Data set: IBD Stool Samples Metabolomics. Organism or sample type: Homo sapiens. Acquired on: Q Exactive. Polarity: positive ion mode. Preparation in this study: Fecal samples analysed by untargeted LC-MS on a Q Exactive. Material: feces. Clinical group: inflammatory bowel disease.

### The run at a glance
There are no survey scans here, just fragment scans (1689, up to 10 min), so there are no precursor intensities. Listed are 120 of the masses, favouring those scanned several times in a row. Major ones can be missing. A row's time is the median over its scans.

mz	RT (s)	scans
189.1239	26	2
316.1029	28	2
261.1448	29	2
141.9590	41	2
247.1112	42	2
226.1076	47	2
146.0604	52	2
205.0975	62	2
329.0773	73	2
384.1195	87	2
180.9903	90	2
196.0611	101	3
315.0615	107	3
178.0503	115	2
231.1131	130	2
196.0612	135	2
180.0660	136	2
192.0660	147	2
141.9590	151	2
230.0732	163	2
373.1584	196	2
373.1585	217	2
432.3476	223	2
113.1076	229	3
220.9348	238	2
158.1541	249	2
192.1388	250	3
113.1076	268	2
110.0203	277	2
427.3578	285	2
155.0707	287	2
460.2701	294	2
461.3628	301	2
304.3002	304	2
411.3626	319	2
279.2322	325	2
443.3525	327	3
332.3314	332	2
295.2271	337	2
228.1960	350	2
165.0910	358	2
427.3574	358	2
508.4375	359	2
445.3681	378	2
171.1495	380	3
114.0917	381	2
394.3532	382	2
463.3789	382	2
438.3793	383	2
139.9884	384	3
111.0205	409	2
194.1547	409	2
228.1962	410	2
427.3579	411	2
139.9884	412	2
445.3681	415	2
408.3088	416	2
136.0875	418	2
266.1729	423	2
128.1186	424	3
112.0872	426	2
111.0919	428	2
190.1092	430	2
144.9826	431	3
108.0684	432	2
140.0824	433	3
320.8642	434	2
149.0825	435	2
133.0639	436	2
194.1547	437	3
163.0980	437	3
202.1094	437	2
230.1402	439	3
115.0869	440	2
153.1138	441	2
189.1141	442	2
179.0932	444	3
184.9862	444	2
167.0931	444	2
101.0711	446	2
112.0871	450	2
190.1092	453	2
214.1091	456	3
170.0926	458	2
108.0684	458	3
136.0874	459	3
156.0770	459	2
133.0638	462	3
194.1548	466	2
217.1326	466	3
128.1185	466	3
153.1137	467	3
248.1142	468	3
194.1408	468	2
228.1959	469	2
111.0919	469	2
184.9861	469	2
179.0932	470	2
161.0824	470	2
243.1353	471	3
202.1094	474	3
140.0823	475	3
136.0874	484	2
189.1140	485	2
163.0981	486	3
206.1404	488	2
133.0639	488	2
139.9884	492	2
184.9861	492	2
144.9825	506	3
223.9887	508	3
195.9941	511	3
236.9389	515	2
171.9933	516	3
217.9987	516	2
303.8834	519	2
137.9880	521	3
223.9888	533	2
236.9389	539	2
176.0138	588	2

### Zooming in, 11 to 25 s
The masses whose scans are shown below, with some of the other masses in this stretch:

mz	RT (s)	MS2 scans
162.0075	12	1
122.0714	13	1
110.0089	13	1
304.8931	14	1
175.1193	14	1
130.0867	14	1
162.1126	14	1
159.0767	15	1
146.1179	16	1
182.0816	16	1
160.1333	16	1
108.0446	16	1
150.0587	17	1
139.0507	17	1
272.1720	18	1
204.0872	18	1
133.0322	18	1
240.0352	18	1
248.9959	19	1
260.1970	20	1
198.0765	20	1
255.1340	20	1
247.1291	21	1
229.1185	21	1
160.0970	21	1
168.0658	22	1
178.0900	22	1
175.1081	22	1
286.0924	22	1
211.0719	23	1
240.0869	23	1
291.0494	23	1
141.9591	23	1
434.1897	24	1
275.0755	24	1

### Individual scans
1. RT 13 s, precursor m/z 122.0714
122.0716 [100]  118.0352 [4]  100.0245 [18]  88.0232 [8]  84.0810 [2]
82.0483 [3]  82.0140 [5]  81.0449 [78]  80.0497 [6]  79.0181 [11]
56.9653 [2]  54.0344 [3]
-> Composition C6H8N3+; not identified further. Estimated probability 1.00.
Peaks: 80.0497: C5H6N+ | 81.0449: C4H5N2+ | 122.0716: C6H8N3+ (precursor)

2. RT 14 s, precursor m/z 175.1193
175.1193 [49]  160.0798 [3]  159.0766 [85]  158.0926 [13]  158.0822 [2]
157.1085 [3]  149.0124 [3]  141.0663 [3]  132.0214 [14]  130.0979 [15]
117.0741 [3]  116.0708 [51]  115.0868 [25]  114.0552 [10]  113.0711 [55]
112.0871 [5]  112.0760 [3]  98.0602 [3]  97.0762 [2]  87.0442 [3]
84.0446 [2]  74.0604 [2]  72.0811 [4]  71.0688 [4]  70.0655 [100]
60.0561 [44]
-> Arginine, NC(N)=NCCCC(N)C(=O)O; C6H14N4O2, [M+H]+. No standard was run. Estimated probability 0.92. Class: Carboxylic acids and derivatives.
Peaks: 70.0655: C4H8N+ | 112.0871: C5H10N3+ | 113.0711: C5H9N2O+ | 114.0552: C5H8NO2+ | 115.0868: C5H11N2O+ | 116.0708: C5H10NO2+ | 130.0979: C5H12N3O+ | 158.0926: C6H12N3O2+ | 175.1193: C6H15N4O2+ (precursor)
Possible structures for C6H14N4O2 [M+H]+ (probability): Arginine, NC(N)=NCCCC(N)C(=O)O: 0.92 | other: 0.08

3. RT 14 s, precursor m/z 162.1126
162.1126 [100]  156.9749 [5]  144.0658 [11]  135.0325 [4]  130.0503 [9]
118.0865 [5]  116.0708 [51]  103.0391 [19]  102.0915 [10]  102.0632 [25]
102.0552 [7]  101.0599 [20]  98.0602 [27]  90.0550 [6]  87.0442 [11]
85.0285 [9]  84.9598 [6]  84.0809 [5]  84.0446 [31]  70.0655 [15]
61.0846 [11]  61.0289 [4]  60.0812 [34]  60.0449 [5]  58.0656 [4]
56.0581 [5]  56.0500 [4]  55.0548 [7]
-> Composition C7H16NO3+; not identified further. Estimated probability 1.00.
Peaks: 55.0548: C4H7+ | 56.0500: C3H6N+ | 58.0656: C3H8N+ | 60.0449: C2H6NO+ | 60.0812: C3H10N+ | 61.0289: C2H5O2+ | 70.0655: C4H8N+ | 84.0446: C4H6NO+ | 84.0809: C5H10N+ | 85.0285: C4H5O2+ | 87.0442: C4H7O2+ | 90.0550: C3H8NO2+ | 98.0602: C5H8NO+ | 101.0599: C5H9O2+ | 102.0552: C4H8NO2+ | 102.0915: C5H12NO+ | 103.0391: C4H7O3+ | 116.0708: C5H10NO2+ | 118.0865: C5H12NO2+ | 162.1126: C7H16NO3+ (precursor)

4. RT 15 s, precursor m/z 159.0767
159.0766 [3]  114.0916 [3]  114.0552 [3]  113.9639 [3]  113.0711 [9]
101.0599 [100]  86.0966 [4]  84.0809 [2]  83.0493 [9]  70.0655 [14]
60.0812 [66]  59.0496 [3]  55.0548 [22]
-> Composition C6H11N2O3+; not identified further. Estimated probability 0.99.
Peaks: 55.0548: C4H7+ | 60.0812: C3H10N+ | 70.0655: C4H8N+ | 83.0493: C5H7O+ | 101.0599: C5H9O2+ | 113.0711: C5H9N2O+ | 159.0766: C6H11N2O3+ (precursor)

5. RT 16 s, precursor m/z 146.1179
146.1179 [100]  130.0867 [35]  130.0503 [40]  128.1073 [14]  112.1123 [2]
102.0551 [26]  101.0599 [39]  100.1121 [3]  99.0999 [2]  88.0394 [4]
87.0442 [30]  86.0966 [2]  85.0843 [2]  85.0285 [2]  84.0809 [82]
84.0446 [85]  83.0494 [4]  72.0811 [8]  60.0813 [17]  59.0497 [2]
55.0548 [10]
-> Composition C7H16NO2+; not identified further. Estimated probability 1.00.
Peaks: 55.0548: C4H7+ | 60.0813: C3H10N+ | 72.0811: C4H10N+ | 83.0494: C5H7O+ | 84.0446: C4H6NO+ | 84.0809: C5H10N+ | 87.0442: C4H7O2+ | 88.0394: C3H6NO2+ | 101.0599: C5H9O2+ | 102.0551: C4H8NO2+ | 128.1073: C7H14NO+ | 130.0867: C6H12NO2+ | 146.1179: C7H16NO2+ (precursor)

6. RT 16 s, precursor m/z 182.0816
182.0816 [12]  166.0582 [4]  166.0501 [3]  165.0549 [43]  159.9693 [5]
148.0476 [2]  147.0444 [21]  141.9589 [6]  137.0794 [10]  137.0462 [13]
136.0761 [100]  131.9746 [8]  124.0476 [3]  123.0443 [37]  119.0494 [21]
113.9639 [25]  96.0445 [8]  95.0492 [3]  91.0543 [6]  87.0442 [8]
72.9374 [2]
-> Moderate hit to Tyrosine, NC(Cc1ccc(O)cc1)C(=O)O; C9H11NO3 as [M+H]+. The formula is firmer than the structure. Belongs to Organic acids and derivatives > Carboxylic acids and derivatives.
Peaks: 91.0543: C7H7+ | 95.0492: C6H7O+ | 119.0494: C8H7O+ | 123.0443: C7H7O2+ | 136.0761: C8H10NO+ | 147.0444: C9H7O2+ | 165.0549: C9H9O3+ | 182.0816: C9H12NO3+ (precursor)

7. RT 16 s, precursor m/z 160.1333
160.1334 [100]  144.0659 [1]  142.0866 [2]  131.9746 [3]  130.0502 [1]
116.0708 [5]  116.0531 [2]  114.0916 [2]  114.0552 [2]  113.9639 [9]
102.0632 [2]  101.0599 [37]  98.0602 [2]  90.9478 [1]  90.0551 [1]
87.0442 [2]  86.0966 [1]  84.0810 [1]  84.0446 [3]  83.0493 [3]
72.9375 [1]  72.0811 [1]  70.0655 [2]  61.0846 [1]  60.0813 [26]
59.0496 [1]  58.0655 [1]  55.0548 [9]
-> Composition C8H18NO2+; not identified further. Estimated probability 1.00.
Peaks: 55.0548: C4H7+ | 60.0813: C3H10N+ | 70.0655: C4H8N+ | 83.0493: C5H7O+ | 84.0446: C4H6NO+ | 87.0442: C4H7O2+ | 98.0602: C5H8NO+ | 101.0599: C5H9O2+ | 114.0916: C6H12NO+ | 116.0708: C5H10NO2+ | 160.1334: C8H18NO2+ (precursor)

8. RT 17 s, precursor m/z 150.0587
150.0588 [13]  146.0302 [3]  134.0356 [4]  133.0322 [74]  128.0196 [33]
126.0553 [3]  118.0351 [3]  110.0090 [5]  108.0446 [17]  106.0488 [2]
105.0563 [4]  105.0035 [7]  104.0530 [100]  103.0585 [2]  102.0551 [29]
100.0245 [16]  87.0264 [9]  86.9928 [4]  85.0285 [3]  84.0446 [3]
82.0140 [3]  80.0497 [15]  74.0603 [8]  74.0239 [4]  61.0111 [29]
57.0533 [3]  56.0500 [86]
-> Level 3: C5H11NO2S | [M+H]+ | Methionine or isomer | CSCCC(N)C(=O)O. Belongs to Organic acids and derivatives / Carboxylic acids and derivatives.
Peaks: 56.0500: C3H6N+ | 61.0111: C2H5S+ | 74.0239: C2H4NO2+ | 74.0603: C3H8NO+ | 84.0446: C4H6NO+ | 85.0285: C4H5O2+ | 87.0264: C4H7S+ | 102.0551: C4H8NO2+ | 104.0530: C4H10NS+ | 133.0322: C5H9O2S+ | 150.0588: C5H12NO2S+ (precursor)

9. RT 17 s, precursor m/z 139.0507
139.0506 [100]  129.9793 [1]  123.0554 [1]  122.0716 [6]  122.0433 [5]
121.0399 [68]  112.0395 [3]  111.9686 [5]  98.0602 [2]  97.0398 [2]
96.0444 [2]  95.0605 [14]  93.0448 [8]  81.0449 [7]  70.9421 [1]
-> Tentative: Urocanic acid (C6H6N2O2, [M+H]+), O=C(O)C=Cc1c[nH]cn1, or a close isomer. Compound class: Azoles.
Peaks: 93.0448: C5H5N2+ | 95.0605: C5H7N2+ | 97.0398: C4H5N2O+ | 121.0399: C6H5N2O+ | 139.0506: C6H7N2O2+ (precursor)

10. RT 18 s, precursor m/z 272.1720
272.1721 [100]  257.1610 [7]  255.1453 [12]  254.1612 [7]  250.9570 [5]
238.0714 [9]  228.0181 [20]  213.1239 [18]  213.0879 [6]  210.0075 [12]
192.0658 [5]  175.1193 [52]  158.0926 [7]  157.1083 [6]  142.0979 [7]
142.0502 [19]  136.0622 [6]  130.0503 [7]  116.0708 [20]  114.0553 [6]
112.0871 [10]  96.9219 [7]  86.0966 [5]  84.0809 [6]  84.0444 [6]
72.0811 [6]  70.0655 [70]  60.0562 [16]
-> Ion C11H22N5O3+, likely [M+H]+ of C11H21N5O3; structure open. Estimated probability 0.92. Class: Carboxylic acids and derivatives.
Peaks: 70.0655: C4H8N+ | 72.0811: C4H10N+ | 84.0444: C4H6NO+ | 84.0809: C5H10N+ | 86.0966: C5H12N+ | 112.0871: C5H10N3+ | 114.0553: C5H8NO2+ | 116.0708: C5H10NO2+ | 130.0503: C5H8NO3+ | 136.0622: C5H6N5+ | 142.0502: C6H8NO3+ | 142.0979: C6H12N3O+ | 157.1083: C6H13N4O+ | 158.0926: C6H12N3O2+ | 175.1193: C6H15N4O2+ | 213.1239: C10H17N2O3+ | 254.1612: C11H20N5O2+ | 255.1453: C11H19N4O3+ | 272.1721: C11H22N5O3+ (precursor)
Possible structures for C11H21N5O3 [M+H]+ (probability): NC(N)=NCCCC(N)C(=O)N1CCCC1C(=O)O: 0.26 | Prolylarginine, N=C(N)NCCCC(NC(=O)C1CCCN1)C(=O)O: 0.11 | other: 0.63

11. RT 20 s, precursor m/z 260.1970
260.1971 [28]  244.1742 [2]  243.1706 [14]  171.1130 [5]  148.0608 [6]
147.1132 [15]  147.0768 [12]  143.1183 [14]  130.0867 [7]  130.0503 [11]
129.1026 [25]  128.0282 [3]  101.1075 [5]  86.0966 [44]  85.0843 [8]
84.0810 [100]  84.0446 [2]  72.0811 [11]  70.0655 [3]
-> Ion C12H26N3O3+, likely [M+H]+ of C12H25N3O3; structure open. Estimated probability 0.95. Class: Carboxylic acids and derivatives.
Peaks: 72.0811: C4H10N+ | 84.0810: C5H10N+ | 86.0966: C5H12N+ | 101.1075: C5H13N2+ | 129.1026: C6H13N2O+ | 130.0503: C5H8NO3+ | 130.0867: C6H12NO2+ | 143.1183: C7H15N2O+ | 147.0768: C5H11N2O3+ | 147.1132: C6H15N2O2+ | 171.1130: C8H15N2O2+ | 243.1706: C12H23N2O3+ | 260.1971: C12H26N3O3+ (precursor)
Possible structures for C12H25N3O3 [M+H]+ (probability): isoleucyl-lysine, CCC(C)C(N)C(=O)NC(CCCCN)C(=O)O: 0.17 | leucyllysine, CC(C)CC(N)C(=O)NC(CCCCN)C(=O)O: 0.10 | H-Lys-Leu-OH, CC(C)CC(NC(=O)C(N)CCCCN)C(=O)O: 0.04 | Lysyl-Isoleucine, CCC(C)C(NC(=O)C(N)CCCCN)C(=O)O: 0.04 | other: 0.65

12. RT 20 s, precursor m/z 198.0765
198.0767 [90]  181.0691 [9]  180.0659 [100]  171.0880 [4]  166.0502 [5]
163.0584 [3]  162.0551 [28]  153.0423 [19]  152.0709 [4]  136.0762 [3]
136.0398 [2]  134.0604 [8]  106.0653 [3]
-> Ion C9H12NO4+, likely [M+H]+ of C9H11NO4; structure open. Estimated probability 1.00. Class: Benzene and substituted derivatives.
Peaks: 134.0604: C8H8NO+ | 152.0709: C8H10NO2+ | 153.0423: C7H7NO3+• | 162.0551: C9H8NO2+ | 166.0502: C8H8NO3+ | 180.0659: C9H10NO3+ | 198.0767: C9H12NO4+ (precursor)
Possible structures for C9H11NO4 [M+H]+ (probability): O=C(O)c1ccc(O)c(NCCO)c1 (in silico): 0.20 | 2-hydroxy-5-(2-hydroxyethylamino)benzoic acid, O=C(O)c1cc(NCCO)ccc1O: 0.05 | other: 0.75

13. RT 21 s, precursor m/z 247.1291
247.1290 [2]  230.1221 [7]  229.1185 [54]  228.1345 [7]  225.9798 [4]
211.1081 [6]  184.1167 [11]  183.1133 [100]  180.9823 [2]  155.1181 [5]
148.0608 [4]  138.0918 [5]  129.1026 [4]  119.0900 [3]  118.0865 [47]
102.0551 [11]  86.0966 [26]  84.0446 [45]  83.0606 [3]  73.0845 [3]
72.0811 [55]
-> Tentatively H-glu-val-oh, CC(C)C(NC(=O)C(N)CCC(=O)O)C(=O)O or a related isomer (C10H18N2O5, [M+H]+). Estimated probability 0.65. Class: Carboxylic acids and derivatives.
Peaks: 72.0811: C4H10N+ | 84.0446: C4H6NO+ | 86.0966: C5H12N+ | 102.0551: C4H8NO2+ | 118.0865: C5H12NO2+ | 129.1026: C6H13N2O+ | 138.0918: C8H12NO+ | 155.1181: C8H15N2O+ | 183.1133: C9H15N2O2+ | 211.1081: C10H15N2O3+ | 229.1185: C10H17N2O4+ | 247.1290: C10H19N2O5+ (precursor)

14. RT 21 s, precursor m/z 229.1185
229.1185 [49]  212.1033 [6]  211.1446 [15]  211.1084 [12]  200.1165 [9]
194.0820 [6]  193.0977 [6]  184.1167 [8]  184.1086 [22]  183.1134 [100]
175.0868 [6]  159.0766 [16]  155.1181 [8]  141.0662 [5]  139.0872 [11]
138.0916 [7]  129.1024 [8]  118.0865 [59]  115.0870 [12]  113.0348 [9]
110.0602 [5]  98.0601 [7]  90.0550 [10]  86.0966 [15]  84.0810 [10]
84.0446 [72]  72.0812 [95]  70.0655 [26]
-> Appears at about the same time as scan 13, and together they fit one molecule, C10H18N2O5, as [M+H]+ there and [M+H-H2O]+ here. The ion is then C10H17N2O4+.
Peaks: 70.0655: C4H8N+ | 72.0812: C4H10N+ | 84.0446: C4H6NO+ | 84.0810: C5H10N+ | 86.0966: C5H12N+ | 90.0550: C3H8NO2+ | 98.0601: C5H8NO+ | 110.0602: C6H8NO+ | 113.0348: C4H5N2O2+ | 115.0870: C5H11N2O+ | 118.0865: C5H12NO2+ | 129.1024: C6H13N2O+ | 138.0916: C8H12NO+ | 139.0872: C7H11N2O+ | 141.0662: C6H9N2O2+ | 155.1181: C8H15N2O+ | 159.0766: C6H11N2O3+ | 175.0868: C10H11N2O+ | 183.1134: C9H15N2O2+ | 193.0977: C10H13N2O2+ | 194.0820: C10H12NO3+ | 211.1084: C10H15N2O3+ | 229.1185: C10H17N2O4+ (precursor)

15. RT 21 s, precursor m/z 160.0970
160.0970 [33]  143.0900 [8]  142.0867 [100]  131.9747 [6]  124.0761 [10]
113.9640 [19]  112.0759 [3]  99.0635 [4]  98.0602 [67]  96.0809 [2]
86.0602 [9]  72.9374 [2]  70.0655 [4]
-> Composition C7H14NO3+; not identified further. Estimated probability 1.00. Class: Pyrrolidines.
Peaks: 86.0602: C4H8NO+ | 98.0602: C5H8NO+ | 124.0761: C7H10NO+ | 142.0867: C7H12NO2+ | 160.0970: C7H14NO3+ (precursor)

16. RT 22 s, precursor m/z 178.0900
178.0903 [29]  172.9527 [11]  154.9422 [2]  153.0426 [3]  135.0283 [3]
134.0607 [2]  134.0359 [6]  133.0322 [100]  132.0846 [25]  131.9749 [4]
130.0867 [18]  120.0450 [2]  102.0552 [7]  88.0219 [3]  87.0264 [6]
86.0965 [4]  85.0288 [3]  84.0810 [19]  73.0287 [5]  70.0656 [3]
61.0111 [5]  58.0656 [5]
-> Ion C7H16NO2S+, likely [M+H]+ of C7H15NO2S; structure open. Estimated probability 0.97. Class: Carboxylic acids and derivatives.
Peaks: 58.0656: C3H8N+ | 61.0111: C2H5S+ | 73.0287: C3H5O2+ | 84.0810: C5H10N+ | 86.0965: C5H12N+ | 87.0264: C4H7S+ | 102.0552: C4H8NO2+ | 130.0867: C6H12NO2+ | 132.0846: C6H14NS+ | 133.0322: C5H9O2S+ | 178.0903: C7H16NO2S+ (precursor)
Possible structures for C7H15NO2S [M+H]+ (probability): 2-(dimethylamino)-4-methylsulfanylbutanoic acid, CSCCC(C(=O)O)N(C)C: 0.35 | 2-(ethylamino)-4-methylsulfanylbutanoic acid, CCNC(CCSC)C(=O)O: 0.06 | other: 0.59

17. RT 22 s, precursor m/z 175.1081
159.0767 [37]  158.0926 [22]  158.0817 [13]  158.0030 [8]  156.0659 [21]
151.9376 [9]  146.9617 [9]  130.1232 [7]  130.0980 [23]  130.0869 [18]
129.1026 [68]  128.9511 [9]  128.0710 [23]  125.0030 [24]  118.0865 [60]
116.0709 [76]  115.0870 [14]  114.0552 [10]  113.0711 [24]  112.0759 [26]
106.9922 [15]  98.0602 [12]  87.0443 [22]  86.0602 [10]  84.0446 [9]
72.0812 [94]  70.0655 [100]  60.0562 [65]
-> Ion C7H15N2O3+, likely [M+H]+ of C7H14N2O3; structure open. Estimated probability 0.78. Class: Carboxylic acids and derivatives.
Peaks: 70.0655: C4H8N+ | 72.0812: C4H10N+ | 84.0446: C4H6NO+ | 86.0602: C4H8NO+ | 87.0443: C4H7O2+ | 98.0602: C5H8NO+ | 112.0759: C6H10NO+ | 113.0711: C5H9N2O+ | 114.0552: C5H8NO2+ | 115.0870: C5H11N2O+ | 116.0709: C5H10NO2+ | 118.0865: C5H12NO2+ | 128.0710: C6H10NO2+ | 129.1026: C6H13N2O+ | 130.0869: C6H12NO2+ | 158.0817: C7H12NO3+ | 159.0767: C6H11N2O3+

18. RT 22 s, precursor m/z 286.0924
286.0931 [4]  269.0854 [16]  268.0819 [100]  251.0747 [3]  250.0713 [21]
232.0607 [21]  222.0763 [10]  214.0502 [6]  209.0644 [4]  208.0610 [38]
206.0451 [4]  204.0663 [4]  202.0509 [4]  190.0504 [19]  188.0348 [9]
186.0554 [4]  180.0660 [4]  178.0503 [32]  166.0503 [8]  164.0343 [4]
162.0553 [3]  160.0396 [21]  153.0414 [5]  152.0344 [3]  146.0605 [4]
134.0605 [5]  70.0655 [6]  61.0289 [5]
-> Ion C12H16NO7+, likely [M+H]+ of C12H15NO7; structure open. Estimated probability 0.99.
Peaks: 61.0289: C2H5O2+ | 70.0655: C4H8N+ | 134.0605: C8H8NO+ | 146.0605: C9H8NO+ | 160.0396: C9H6NO2+ | 166.0503: C8H8NO3+ | 178.0503: C9H8NO3+ | 188.0348: C10H6NO3+ | 190.0504: C10H8NO3+ | 204.0663: C11H10NO3+ | 206.0451: C10H8NO4+ | 208.0610: C10H10NO4+ | 214.0502: C12H8NO3+ | 222.0763: C11H12NO4+ | 232.0607: C12H10NO4+ | 250.0713: C12H12NO5+ | 268.0819: C12H14NO6+ | 286.0931: C12H16NO7+ (precursor)

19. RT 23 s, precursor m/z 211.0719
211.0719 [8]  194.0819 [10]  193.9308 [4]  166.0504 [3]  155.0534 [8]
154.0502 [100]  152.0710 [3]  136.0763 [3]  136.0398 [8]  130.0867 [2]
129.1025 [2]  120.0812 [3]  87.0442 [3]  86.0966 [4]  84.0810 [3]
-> Ion C9H11N2O4+, likely [M+H]+ of C9H10N2O4; structure open. Estimated probability 0.96.
Peaks: 136.0398: C7H6NO2+ | 154.0502: C7H8NO3+ | 211.0719: C9H11N2O4+ (precursor)
Possible structures for C9H10N2O4 [M+H]+ (probability): 3-[(2-aminoacetyl)amino]-4-hydroxybenzoic acid, NCC(=O)Nc1cc(C(=O)O)ccc1O: 0.08 | 5-[(2-aminoacetyl)amino]-2-hydroxybenzoic acid, NCC(=O)Nc1ccc(O)c(C(=O)O)c1: 0.03 | other: 0.89

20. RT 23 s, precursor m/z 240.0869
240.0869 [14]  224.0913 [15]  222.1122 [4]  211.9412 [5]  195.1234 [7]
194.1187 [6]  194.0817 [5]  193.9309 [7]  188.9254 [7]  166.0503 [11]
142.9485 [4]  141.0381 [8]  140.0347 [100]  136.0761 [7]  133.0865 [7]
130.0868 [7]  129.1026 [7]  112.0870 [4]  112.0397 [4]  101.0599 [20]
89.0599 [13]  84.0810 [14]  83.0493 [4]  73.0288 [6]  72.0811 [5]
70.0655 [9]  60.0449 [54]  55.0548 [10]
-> Ion C11H14NO5+, likely [M+H]+ of C11H13NO5; structure open. Estimated probability 0.80.
Peaks: 55.0548: C4H7+ | 60.0449: C2H6NO+ | 70.0655: C4H8N+ | 72.0811: C4H10N+ | 73.0288: C3H5O2+ | 84.0810: C5H10N+ | 89.0599: C4H9O2+ | 101.0599: C5H9O2+ | 112.0397: C5H6NO2+ | 136.0761: C8H10NO+ | 140.0347: C6H6NO3+ | 166.0503: C8H8NO3+ | 194.0817: C10H12NO3+ | 240.0869: C11H14NO5+ (precursor)

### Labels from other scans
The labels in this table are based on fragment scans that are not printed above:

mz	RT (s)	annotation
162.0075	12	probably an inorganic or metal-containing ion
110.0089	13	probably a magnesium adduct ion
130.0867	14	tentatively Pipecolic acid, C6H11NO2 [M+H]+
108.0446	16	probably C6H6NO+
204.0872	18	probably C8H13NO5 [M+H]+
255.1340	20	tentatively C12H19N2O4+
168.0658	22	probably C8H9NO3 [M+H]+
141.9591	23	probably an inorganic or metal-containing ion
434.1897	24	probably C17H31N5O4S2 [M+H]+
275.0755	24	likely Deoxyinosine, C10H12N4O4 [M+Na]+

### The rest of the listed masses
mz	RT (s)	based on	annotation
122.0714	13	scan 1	C6H8N3+
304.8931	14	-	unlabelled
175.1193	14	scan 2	Arginine, C6H14N4O2 [M+H]+
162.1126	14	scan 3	C7H16NO3+
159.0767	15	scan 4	C6H11N2O3+
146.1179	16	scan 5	C7H16NO2+
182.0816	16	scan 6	tentatively Tyrosine or an isomer, C9H11NO3 [M+H]+
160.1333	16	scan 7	C8H18NO2+
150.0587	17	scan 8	tentatively Methionine or an isomer, C5H11NO2S [M+H]+
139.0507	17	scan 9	tentatively Urocanic acid or an isomer, C6H6N2O2 [M+H]+
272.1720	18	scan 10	probably C11H21N5O3 [M+H]+
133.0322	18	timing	probably [M+H-NH3]+ of the molecule that gives 150.0587 (tentatively Methionine or an isomer)
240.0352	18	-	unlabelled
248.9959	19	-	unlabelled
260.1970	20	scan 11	probably C12H25N3O3 [M+H]+
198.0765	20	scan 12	probably C9H11NO4 [M+H]+
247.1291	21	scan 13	tentatively H-glu-val-oh or an isomer, C10H18N2O5 [M+H]+
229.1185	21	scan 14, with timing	probably [M+H-H2O]+ of the molecule that gives 247.1291 (tentatively H-glu-val-oh or an isomer)
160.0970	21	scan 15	C7H14NO3+
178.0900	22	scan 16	probably C7H15NO2S [M+H]+
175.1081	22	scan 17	probably C7H14N2O3 [M+H]+
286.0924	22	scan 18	probably C12H15NO7 [M+H]+
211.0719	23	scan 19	probably C9H10N2O4 [M+H]+
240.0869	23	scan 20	probably C11H13NO5 [M+H]+
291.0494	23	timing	probably [M+K]+ of the molecule that gives 275.0755 (likely Deoxyinosine)

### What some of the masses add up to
- At 17 s, 2 masses probably come from one molecule, tentatively Methionine or an isomer (C5H11NO2S): 150.0587 [M+H]+ and 133.0322 [M+H-NH3]+.
- At 21 s, 2 masses probably come from one molecule, tentatively H-glu-val-oh or an isomer (C10H18N2O5): 247.1291 [M+H]+ and 229.1185 [M+H-H2O]+.
- At 24 s, 2 masses probably come from one molecule, likely Deoxyinosine (C10H12N4O4): 275.0755 [M+Na]+ and 291.0494 [M+K]+.